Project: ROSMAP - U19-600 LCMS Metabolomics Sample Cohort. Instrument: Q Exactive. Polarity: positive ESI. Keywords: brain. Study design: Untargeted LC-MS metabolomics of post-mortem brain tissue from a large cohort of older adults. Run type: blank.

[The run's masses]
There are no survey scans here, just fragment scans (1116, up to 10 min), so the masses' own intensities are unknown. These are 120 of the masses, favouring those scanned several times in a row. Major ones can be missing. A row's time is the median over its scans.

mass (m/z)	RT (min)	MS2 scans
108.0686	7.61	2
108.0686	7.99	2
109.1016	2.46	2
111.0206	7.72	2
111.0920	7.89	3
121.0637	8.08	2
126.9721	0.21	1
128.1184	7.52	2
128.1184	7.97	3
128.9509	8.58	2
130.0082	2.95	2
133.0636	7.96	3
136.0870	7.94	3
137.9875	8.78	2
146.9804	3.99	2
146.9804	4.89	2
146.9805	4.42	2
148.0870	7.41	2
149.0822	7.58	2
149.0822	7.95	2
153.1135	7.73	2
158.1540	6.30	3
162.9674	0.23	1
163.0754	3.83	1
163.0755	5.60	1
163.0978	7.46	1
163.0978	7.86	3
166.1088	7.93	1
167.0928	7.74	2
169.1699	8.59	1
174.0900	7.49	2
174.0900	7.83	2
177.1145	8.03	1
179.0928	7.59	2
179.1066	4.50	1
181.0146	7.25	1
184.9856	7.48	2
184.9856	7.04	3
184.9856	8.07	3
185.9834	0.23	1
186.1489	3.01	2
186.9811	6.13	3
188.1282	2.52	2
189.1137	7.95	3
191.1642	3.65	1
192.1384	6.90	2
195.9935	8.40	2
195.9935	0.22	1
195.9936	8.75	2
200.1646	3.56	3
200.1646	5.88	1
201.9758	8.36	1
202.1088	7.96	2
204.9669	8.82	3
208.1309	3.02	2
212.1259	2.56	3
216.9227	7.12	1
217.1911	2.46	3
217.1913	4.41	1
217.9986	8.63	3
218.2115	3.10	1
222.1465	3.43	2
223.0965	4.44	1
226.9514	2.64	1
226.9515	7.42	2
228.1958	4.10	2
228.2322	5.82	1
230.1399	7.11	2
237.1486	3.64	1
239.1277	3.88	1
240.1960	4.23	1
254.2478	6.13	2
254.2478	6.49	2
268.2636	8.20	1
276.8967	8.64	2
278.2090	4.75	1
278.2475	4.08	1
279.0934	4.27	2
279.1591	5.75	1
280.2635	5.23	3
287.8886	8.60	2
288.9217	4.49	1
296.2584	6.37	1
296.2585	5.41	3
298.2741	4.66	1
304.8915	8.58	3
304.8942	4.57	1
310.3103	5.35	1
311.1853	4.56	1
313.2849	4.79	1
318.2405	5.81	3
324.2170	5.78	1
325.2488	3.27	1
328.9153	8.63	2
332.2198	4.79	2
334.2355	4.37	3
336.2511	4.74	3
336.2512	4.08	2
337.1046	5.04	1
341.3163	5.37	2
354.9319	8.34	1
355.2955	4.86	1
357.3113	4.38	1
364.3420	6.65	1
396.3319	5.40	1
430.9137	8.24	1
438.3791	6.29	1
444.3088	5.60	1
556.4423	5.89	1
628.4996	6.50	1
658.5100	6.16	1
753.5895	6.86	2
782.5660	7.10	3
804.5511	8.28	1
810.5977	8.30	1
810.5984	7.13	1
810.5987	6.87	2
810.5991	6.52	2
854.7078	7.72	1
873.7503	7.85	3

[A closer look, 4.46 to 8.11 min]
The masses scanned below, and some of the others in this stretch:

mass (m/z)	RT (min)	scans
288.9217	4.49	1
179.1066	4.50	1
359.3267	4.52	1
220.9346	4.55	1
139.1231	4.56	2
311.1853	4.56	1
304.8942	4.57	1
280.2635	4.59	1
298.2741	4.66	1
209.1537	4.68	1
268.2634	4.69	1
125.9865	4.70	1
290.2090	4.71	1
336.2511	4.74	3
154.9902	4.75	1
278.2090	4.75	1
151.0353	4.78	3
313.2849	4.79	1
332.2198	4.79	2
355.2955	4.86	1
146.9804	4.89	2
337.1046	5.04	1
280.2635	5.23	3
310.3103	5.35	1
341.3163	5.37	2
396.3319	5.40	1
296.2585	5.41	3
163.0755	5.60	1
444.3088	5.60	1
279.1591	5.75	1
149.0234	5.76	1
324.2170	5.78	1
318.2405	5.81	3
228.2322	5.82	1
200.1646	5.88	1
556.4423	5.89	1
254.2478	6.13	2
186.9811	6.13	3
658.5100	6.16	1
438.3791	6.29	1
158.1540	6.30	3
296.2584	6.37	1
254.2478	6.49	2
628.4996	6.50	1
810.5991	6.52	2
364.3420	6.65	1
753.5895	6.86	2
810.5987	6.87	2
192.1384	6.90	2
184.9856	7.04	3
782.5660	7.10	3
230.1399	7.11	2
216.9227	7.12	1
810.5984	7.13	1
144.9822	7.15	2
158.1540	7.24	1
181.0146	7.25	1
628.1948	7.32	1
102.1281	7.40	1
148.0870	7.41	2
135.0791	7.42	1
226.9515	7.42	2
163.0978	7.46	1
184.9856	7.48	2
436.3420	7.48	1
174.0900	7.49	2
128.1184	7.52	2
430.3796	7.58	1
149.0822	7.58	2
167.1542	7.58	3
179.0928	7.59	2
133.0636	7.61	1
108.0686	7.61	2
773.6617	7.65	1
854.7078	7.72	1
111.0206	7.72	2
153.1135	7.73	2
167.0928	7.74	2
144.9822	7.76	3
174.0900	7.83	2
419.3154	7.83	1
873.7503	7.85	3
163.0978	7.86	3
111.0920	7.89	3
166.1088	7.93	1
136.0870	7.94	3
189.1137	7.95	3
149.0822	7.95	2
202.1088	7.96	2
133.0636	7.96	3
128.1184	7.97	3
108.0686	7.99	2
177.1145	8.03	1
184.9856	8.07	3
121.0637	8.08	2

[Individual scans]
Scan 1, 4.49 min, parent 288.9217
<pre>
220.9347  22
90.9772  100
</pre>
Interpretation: Likely inorganic or metal-containing ion.

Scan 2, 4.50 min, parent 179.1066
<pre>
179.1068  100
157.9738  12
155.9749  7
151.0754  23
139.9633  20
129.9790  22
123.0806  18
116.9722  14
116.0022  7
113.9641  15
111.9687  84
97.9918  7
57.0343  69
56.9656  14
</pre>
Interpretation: Ion formula C11H15O2+; adduct and structure open. This scan alone may not settle the call.

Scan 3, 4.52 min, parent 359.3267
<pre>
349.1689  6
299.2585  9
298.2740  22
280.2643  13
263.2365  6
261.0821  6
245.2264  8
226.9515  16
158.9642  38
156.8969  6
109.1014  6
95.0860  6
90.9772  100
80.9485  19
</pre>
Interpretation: No annotation.

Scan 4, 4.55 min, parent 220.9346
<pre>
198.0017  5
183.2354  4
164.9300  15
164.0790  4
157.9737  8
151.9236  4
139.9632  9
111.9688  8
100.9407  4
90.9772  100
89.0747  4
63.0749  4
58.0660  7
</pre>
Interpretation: Likely inorganic or metal-containing ion.

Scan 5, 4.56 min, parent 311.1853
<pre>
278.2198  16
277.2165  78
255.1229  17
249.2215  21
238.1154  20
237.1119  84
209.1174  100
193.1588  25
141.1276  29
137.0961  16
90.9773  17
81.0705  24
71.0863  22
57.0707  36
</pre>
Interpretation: Ion C17H27O5+, likely [M+H]+ of C17H26O5; structure open.
Peak formulas, by exact mass:
  255.1229 = C13H19O5+ (C4H8 lost)
  237.1119 = C13H17O4+ (C4H10O lost)
  209.1174 = C12H17O3+
  193.1588 = C13H21O+
  141.1276 = C9H17O+
  137.0961 = C9H13O+
  81.0705 = C6H9+
  71.0863 = C5H11+
  57.0707 = C4H9+

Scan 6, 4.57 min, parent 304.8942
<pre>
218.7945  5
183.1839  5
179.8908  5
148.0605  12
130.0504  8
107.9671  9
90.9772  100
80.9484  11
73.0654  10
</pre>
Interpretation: Likely inorganic or metal-containing ion. This scan alone may not settle the call.

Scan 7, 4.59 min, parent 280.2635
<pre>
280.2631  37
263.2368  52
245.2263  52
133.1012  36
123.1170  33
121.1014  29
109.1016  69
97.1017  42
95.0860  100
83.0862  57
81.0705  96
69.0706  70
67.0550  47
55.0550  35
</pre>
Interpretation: A weak lead: FA 18:2 amide, C18H33NO, [M+H]+.
Peak formulas, by exact mass:
  280.2631 = precursor
  263.2368 = C18H31O+ (NH3 lost)
  245.2263 = C18H29+ (H2O + NH3 lost)
  133.1012 = C10H13+
  123.1170 = C9H15+
  121.1014 = C9H13+
  109.1016 = C8H13+
  97.1017 = C7H13+
  95.0860 = C7H11+
  83.0862 = C6H11+
  81.0705 = C6H9+
  69.0706 = C5H9+
  67.0550 = C5H7+
  55.0550 = C4H7+

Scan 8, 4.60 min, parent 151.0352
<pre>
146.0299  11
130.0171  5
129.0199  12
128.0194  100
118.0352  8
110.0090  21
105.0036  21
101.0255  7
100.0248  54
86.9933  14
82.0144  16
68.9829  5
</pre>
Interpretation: Likely magnesium adduct ion: MgC5H7N2O2+.

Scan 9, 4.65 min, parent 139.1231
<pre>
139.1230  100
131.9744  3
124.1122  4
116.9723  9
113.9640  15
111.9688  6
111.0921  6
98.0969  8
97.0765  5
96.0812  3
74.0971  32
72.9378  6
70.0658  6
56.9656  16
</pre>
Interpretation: Tentative composition C8H15N2+. The call may need more than this one scan.
Structure candidates for C8H14N2 [M+H]+, most likely first:
  5-methyl-6-propyl-2,3-dihydropyrazine, CCCC1=NCCN=C1C 17%
  other 83%
Peak formulas, by exact mass:
  139.1230 = precursor
  111.0921 = C6H11N2+ (C2H4 lost)
  98.0969 = C6H12N+ (C2H3N lost)
  97.0765 = C5H9N2+ (C3H6 lost)
  96.0812 = C6H10N+ (C2H5N lost)
  74.0971 = C4H12N+ (C4H3N lost)
  70.0658 = C4H8N+ (C4H7N lost)

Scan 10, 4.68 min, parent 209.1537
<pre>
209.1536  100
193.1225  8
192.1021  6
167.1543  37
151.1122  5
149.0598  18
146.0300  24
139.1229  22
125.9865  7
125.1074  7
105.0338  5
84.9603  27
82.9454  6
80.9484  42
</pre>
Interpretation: Tentative composition C13H21O2+. This scan alone may not settle the call. Some main peaks are unassigned, so the spectrum may be mixed.

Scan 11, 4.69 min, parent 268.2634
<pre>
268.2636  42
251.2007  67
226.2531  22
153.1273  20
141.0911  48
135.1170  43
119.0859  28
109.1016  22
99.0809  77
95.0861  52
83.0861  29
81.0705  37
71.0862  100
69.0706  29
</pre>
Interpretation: Tentative composition C17H34NO+.
Peak formulas, by exact mass:
  268.2636 = precursor
  226.2531 = C15H32N+ (C2H2O lost)
  153.1273 = C10H17O+
  135.1170 = C10H15+
  119.0859 = C9H11+
  109.1016 = C8H13+
  99.0809 = C6H11O+
  95.0861 = C7H11+
  83.0861 = C6H11+
  81.0705 = C6H9+
  71.0862 = C5H11+
  69.0706 = C5H9+

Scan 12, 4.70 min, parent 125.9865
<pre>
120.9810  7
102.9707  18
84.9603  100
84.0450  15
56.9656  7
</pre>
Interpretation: Likely calcium adduct ion: CaC3H4NO2+.

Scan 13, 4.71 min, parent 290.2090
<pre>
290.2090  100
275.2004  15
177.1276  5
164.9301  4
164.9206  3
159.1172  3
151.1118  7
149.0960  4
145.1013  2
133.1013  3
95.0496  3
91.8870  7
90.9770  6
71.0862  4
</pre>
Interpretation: Tentative composition C16H29NNaO2+. This scan alone may not settle the call.

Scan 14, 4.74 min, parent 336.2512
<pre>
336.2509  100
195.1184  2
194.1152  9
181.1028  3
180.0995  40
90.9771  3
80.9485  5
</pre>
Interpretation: Tentative composition C18H35NNaO3+. This scan alone may not settle the call.
Structure candidates for C18H35NO3 [M+Na]+, most likely first:
  N-palmitoylglycine, CCCCCCCCCCCCCCCC(=O)NCC(=O)O 10%
  other 90%
Peak formulas, by exact mass:
  336.2509 = precursor
  194.1152 = C9H17NNaO2+
  180.0995 = C8H15NNaO2+

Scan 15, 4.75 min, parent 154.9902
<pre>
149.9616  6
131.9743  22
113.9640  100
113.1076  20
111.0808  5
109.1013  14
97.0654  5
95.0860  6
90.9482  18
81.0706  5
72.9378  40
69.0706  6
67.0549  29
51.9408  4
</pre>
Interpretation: Likely iron adduct ion: FeC4H7N2O+.

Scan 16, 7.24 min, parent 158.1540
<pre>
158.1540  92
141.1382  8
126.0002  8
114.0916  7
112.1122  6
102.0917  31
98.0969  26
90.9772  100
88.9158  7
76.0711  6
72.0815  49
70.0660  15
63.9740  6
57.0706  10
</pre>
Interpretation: Ion C9H20NO+, likely [M+H]+ of C9H19NO; structure open.
Peak formulas, by exact mass:
  158.1540 = precursor
  114.0916 = C6H12NO+ (C3H8 lost)
  112.1122 = C7H14N+ (C2H6O lost)
  102.0917 = C5H12NO+ (C4H8 lost)
  98.0969 = C6H12N+ (C3H8O lost)
  72.0815 = C4H10N+ (C5H10O lost)
  70.0660 = C4H8N+ (C5H12O lost)
  57.0706 = C4H9+

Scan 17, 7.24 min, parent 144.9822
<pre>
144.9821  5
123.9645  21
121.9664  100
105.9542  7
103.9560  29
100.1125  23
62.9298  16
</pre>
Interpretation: Likely inorganic or metal-containing ion.

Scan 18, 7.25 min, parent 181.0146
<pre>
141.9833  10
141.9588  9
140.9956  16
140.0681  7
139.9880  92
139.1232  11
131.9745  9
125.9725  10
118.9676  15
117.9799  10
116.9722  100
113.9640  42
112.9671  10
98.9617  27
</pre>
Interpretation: Likely inorganic or metal-containing ion.

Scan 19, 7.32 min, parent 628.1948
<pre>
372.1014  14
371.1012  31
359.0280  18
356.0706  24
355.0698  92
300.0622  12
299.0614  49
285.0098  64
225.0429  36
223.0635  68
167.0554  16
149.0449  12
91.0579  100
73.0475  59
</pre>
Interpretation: Likely siloxane background ion.

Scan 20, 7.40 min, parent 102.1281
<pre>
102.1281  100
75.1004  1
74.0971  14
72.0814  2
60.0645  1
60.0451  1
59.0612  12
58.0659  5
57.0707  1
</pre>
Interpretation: [M+H]+ of C6H15N, probably Triethylamine, CCN(CC)CC. Class: Organonitrogen compounds.
Structure candidates for C6H15N [M+H]+, most likely first:
  Triethylamine, CCN(CC)CC 80%
  other 20%
Peak formulas, by exact mass:
  102.1281 = precursor
  74.0971 = C4H12N+ (C2H4 lost)
  72.0814 = C4H10N+ (C2H6 lost)
  58.0659 = C3H8N+ (C3H8 lost)
  57.0707 = C4H9+ (C2H7N lost)

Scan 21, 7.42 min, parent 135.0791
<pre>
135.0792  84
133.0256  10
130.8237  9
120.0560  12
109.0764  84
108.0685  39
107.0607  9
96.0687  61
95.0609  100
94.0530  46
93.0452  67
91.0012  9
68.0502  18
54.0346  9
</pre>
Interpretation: Neutral losses: HCN to 108.0685.

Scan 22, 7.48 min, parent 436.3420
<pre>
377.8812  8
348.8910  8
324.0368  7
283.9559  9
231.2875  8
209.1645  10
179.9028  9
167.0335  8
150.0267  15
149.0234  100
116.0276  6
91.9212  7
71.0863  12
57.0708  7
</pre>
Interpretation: Ion C26H46NO4+, likely [M+NH4]+ of C26H42O4; structure open. Class: Benzene and substituted derivatives. This scan alone may not settle the call.
Structure candidates for C26H42O4 [M+NH4]+, most likely first:
  Dinonyl phthalate, CCCCCCCCCOC(=O)c1ccccc1C(=O)OCCCCCCCCC 10%
  Octyl decyl phthalate, CCCCCCCCCCOC(=O)c1ccccc1C(=O)OCCCCCCCC 5%
  1-O-heptyl 2-O-undecyl benzene-1,2-dicarboxylate, CCCCCCCCCCCOC(=O)c1ccccc1C(=O)OCCCCCCC 3%
  bis(2-ethylheptyl) benzene-1,2-dicarboxylate, CCCCCC(CC)COC(=O)c1ccccc1C(=O)OCC(CC)CCCCC 3%
  other 79%
Peak formulas, by exact mass:
  167.0335 = C8H7O4+
  149.0234 = C8H5O3+
  71.0863 = C5H11+
  57.0708 = C4H9+

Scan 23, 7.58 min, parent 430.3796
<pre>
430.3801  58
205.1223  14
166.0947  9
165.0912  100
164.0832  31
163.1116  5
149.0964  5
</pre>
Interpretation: Tentative composition C29H49O2+. What was isolated is the M+1 isotope of that ion.

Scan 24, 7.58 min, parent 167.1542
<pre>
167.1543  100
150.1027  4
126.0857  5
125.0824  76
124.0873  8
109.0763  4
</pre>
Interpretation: Tentative composition C10H19N2+. This scan alone may not settle the call.

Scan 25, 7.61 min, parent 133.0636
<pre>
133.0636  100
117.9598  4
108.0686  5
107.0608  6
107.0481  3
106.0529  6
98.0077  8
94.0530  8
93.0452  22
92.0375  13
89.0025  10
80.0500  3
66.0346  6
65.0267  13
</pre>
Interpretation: Neutral losses: HCN to 106.0529.

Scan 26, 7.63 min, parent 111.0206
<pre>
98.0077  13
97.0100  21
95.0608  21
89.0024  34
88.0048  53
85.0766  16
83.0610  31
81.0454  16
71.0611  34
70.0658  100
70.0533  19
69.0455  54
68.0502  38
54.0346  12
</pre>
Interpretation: Not annotated.

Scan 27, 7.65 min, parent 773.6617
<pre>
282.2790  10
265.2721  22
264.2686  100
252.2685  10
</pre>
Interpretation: A weak lead: HexCer 38:1;O2, C44H85NO8, [M+NH4]+.
Peak formulas, by exact mass:
  282.2790 = C18H36NO+
  264.2686 = C18H34N+
  252.2685 = C17H34N+

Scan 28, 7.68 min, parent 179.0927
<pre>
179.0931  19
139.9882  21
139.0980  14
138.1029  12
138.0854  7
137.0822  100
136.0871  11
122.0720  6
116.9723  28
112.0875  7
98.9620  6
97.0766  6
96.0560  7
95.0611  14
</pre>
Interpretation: Ion C8H11N4O+, likely [M+H]+ of C8H10N4O; structure open.
Peak formulas, by exact mass:
  179.0931 = precursor
  137.0822 = C6H9N4+ (C2H2O lost)
  136.0871 = C7H10N3+ (HNCO lost)
  122.0720 = C6H8N3+ (C2H3NO lost)
  112.0875 = C5H10N3+ (C3HNO lost)
  97.0766 = C5H9N2+ (C3H2N2O lost)
  96.0560 = C4H6N3+ (C4H5NO lost)
  95.0611 = C5H7N2+ (C3H4N2O lost)

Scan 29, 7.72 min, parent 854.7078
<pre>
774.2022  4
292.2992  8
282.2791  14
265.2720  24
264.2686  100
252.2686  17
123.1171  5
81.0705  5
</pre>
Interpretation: Tentative composition C50H96NO9+.
Peak formulas, by exact mass:
  292.2992 = C20H38N+
  282.2791 = C18H36NO+
  264.2686 = C18H34N+
  252.2686 = C17H34N+
  123.1171 = C9H15+
  81.0705 = C6H9+

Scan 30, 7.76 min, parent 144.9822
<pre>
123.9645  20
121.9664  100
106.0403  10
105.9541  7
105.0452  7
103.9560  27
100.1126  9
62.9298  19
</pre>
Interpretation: Likely inorganic or metal-containing ion.

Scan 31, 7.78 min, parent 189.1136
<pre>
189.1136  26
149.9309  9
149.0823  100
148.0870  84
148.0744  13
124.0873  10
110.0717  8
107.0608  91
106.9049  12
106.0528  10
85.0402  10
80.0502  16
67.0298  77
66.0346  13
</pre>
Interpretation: Tentative composition C10H13N4+.
Peak formulas, by exact mass:
  189.1136 = precursor
  149.0823 = C7H9N4+ (C3H4 lost)
  148.0870 = C8H10N3+ (C2H3N lost)
  148.0744 = C7H8N4+•
  124.0873 = C6H10N3+ (C4H3N lost)
  110.0717 = C5H8N3+ (C5H5N lost)
  107.0608 = C6H7N2+ (C4H6N2 lost)
  106.0528 = C6H6N2+•
  80.0502 = C5H6N+
  67.0298 = C3H3N2+
  66.0346 = C4H4N+

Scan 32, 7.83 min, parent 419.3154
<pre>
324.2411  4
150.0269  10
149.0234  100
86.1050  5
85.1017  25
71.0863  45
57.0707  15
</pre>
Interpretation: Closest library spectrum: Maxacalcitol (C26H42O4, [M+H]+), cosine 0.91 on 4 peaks; too weak to name it. Tentative formulas, best first: C26H43O4+, score 0.82. The first would be C26H42O4 as [M+H]+. If C26H43O4+: peaks explained: 149.0234 C8H5O3+, 85.1017 C6H13+, 71.0863 C5H11+, 57.0707 C4H9+.

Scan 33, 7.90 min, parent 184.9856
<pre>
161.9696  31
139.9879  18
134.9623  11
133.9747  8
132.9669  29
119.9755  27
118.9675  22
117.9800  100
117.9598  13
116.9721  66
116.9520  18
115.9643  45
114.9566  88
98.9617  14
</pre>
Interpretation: Likely inorganic or metal-containing ion.

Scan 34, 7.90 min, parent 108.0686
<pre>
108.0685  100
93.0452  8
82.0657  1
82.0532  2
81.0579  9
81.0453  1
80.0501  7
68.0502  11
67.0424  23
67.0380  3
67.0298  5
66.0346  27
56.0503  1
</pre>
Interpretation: Neutral losses: HCN to 81.0579.

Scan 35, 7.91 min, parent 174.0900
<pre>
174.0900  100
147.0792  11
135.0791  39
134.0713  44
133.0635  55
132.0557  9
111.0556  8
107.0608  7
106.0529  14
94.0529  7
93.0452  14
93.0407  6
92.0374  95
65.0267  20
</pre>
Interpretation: Neutral losses: HCN to 147.0792.

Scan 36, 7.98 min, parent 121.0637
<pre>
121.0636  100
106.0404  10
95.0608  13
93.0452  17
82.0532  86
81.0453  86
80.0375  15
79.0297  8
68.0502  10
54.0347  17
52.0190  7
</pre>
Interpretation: No annotation.

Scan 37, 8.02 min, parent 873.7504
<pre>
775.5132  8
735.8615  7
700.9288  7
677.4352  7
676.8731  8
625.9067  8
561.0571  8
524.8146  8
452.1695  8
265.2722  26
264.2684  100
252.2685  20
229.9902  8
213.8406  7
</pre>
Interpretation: Ion C50H101N2O9+, likely [M+NH4]+ of C50H97NO9; structure open.
Structure candidates for C50H100N2O9 [M+H]+, most likely first:
  CCCCCCCCCCCCCCCCCCCCCCCCNC(=O)NC(COC1OC(COC)C(O)C(O)C1O)C(O)C(O)CCCCCCCCCCCCCC 17%
  other 83%
Peak formulas, by exact mass:
  264.2684 = C18H34N+
  252.2685 = C17H34N+

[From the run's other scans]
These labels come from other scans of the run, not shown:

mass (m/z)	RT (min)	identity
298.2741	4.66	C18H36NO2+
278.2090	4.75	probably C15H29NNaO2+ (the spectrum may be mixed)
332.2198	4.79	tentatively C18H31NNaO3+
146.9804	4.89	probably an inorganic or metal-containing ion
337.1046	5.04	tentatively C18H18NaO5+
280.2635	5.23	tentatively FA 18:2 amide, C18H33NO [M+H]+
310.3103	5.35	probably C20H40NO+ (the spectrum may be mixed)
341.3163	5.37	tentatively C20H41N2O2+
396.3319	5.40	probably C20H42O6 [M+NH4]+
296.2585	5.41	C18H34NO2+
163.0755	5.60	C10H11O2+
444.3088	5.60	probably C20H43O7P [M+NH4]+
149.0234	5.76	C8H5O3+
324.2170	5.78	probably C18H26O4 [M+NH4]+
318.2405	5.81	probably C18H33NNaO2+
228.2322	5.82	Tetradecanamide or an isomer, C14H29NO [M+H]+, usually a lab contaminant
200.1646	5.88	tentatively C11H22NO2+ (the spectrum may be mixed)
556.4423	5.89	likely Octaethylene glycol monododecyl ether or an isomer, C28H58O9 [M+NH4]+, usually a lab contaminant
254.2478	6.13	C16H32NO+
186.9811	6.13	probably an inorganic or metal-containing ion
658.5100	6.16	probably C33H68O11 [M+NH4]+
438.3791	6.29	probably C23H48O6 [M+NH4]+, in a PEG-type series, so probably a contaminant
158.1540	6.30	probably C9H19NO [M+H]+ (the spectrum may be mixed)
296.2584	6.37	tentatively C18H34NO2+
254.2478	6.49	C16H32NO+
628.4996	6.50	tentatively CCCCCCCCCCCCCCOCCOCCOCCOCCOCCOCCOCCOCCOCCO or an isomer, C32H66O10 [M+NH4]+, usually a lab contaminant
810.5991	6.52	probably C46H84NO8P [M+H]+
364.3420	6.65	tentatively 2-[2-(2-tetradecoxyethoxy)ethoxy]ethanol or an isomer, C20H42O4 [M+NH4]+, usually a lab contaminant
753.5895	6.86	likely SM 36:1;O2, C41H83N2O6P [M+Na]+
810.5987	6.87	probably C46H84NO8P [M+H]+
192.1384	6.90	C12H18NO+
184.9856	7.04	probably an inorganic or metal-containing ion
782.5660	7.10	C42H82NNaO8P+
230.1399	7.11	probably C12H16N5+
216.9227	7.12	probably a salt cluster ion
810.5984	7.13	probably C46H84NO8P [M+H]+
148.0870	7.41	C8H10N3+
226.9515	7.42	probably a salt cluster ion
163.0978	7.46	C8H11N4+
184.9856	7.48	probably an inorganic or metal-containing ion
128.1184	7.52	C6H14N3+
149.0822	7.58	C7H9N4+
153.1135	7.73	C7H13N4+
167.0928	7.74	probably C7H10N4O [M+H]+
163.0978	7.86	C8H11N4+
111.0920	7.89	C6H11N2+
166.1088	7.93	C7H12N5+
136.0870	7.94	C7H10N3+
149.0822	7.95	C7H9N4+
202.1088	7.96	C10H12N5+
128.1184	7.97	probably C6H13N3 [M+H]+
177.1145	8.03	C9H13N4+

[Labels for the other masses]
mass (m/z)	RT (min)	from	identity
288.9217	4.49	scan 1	probably an inorganic or metal-containing ion
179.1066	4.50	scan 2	probably C11H15O2+
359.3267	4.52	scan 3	unassigned
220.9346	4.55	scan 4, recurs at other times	probably an inorganic or metal-containing ion (perhaps background, or a peak's tail)
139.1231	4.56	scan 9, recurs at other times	tentatively C8H15N2+ (perhaps background, or a peak's tail)
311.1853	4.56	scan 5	probably C17H26O5 [M+H]+
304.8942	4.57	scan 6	probably an inorganic or metal-containing ion
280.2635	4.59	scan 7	tentatively FA 18:2 amide, C18H33NO [M+H]+
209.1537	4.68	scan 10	tentatively C13H21O2+ (the spectrum may be mixed)
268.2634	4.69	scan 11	tentatively C17H34NO+
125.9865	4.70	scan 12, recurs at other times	probably a calcium adduct ion (perhaps background, or a peak's tail)
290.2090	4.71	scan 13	tentatively C16H29NNaO2+
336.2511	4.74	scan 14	tentatively C18H35NNaO3+
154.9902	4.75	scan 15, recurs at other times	probably an iron adduct ion (perhaps background, or a peak's tail)
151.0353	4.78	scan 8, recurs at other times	probably a magnesium adduct ion (perhaps background, or a peak's tail)
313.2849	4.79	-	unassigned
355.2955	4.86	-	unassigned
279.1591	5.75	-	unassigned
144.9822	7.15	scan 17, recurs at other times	probably an inorganic or metal-containing ion (perhaps background, or a peak's tail)
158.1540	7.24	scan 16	probably C9H19NO [M+H]+
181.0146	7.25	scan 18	probably an inorganic or metal-containing ion
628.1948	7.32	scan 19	probably a siloxane background ion
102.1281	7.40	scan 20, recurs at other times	likely Triethylamine, C6H15N [M+H]+, usually a lab contaminant (perhaps background, or a peak's tail)
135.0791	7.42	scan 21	unassigned
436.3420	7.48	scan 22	probably C26H42O4 [M+NH4]+
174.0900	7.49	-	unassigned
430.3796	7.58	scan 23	perhaps an isotope peak of C29H49O2+
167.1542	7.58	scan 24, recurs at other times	tentatively C10H19N2+ (perhaps background, or a peak's tail)
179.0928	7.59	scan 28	probably C8H10N4O [M+H]+
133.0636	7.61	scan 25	unassigned
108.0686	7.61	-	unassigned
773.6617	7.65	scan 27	tentatively HexCer 38:1;O2, C44H85NO8 [M+NH4]+
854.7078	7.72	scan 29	tentatively C50H96NO9+
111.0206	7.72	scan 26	unassigned
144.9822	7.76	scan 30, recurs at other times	probably an inorganic or metal-containing ion (perhaps background, or a peak's tail)
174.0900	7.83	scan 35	unassigned
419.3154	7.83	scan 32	unassigned
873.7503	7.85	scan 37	probably C50H97NO9 [M+NH4]+
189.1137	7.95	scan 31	tentatively C10H13N4+
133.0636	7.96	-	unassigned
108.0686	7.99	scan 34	unassigned
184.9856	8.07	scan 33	probably an inorganic or metal-containing ion
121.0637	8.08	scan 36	unassigned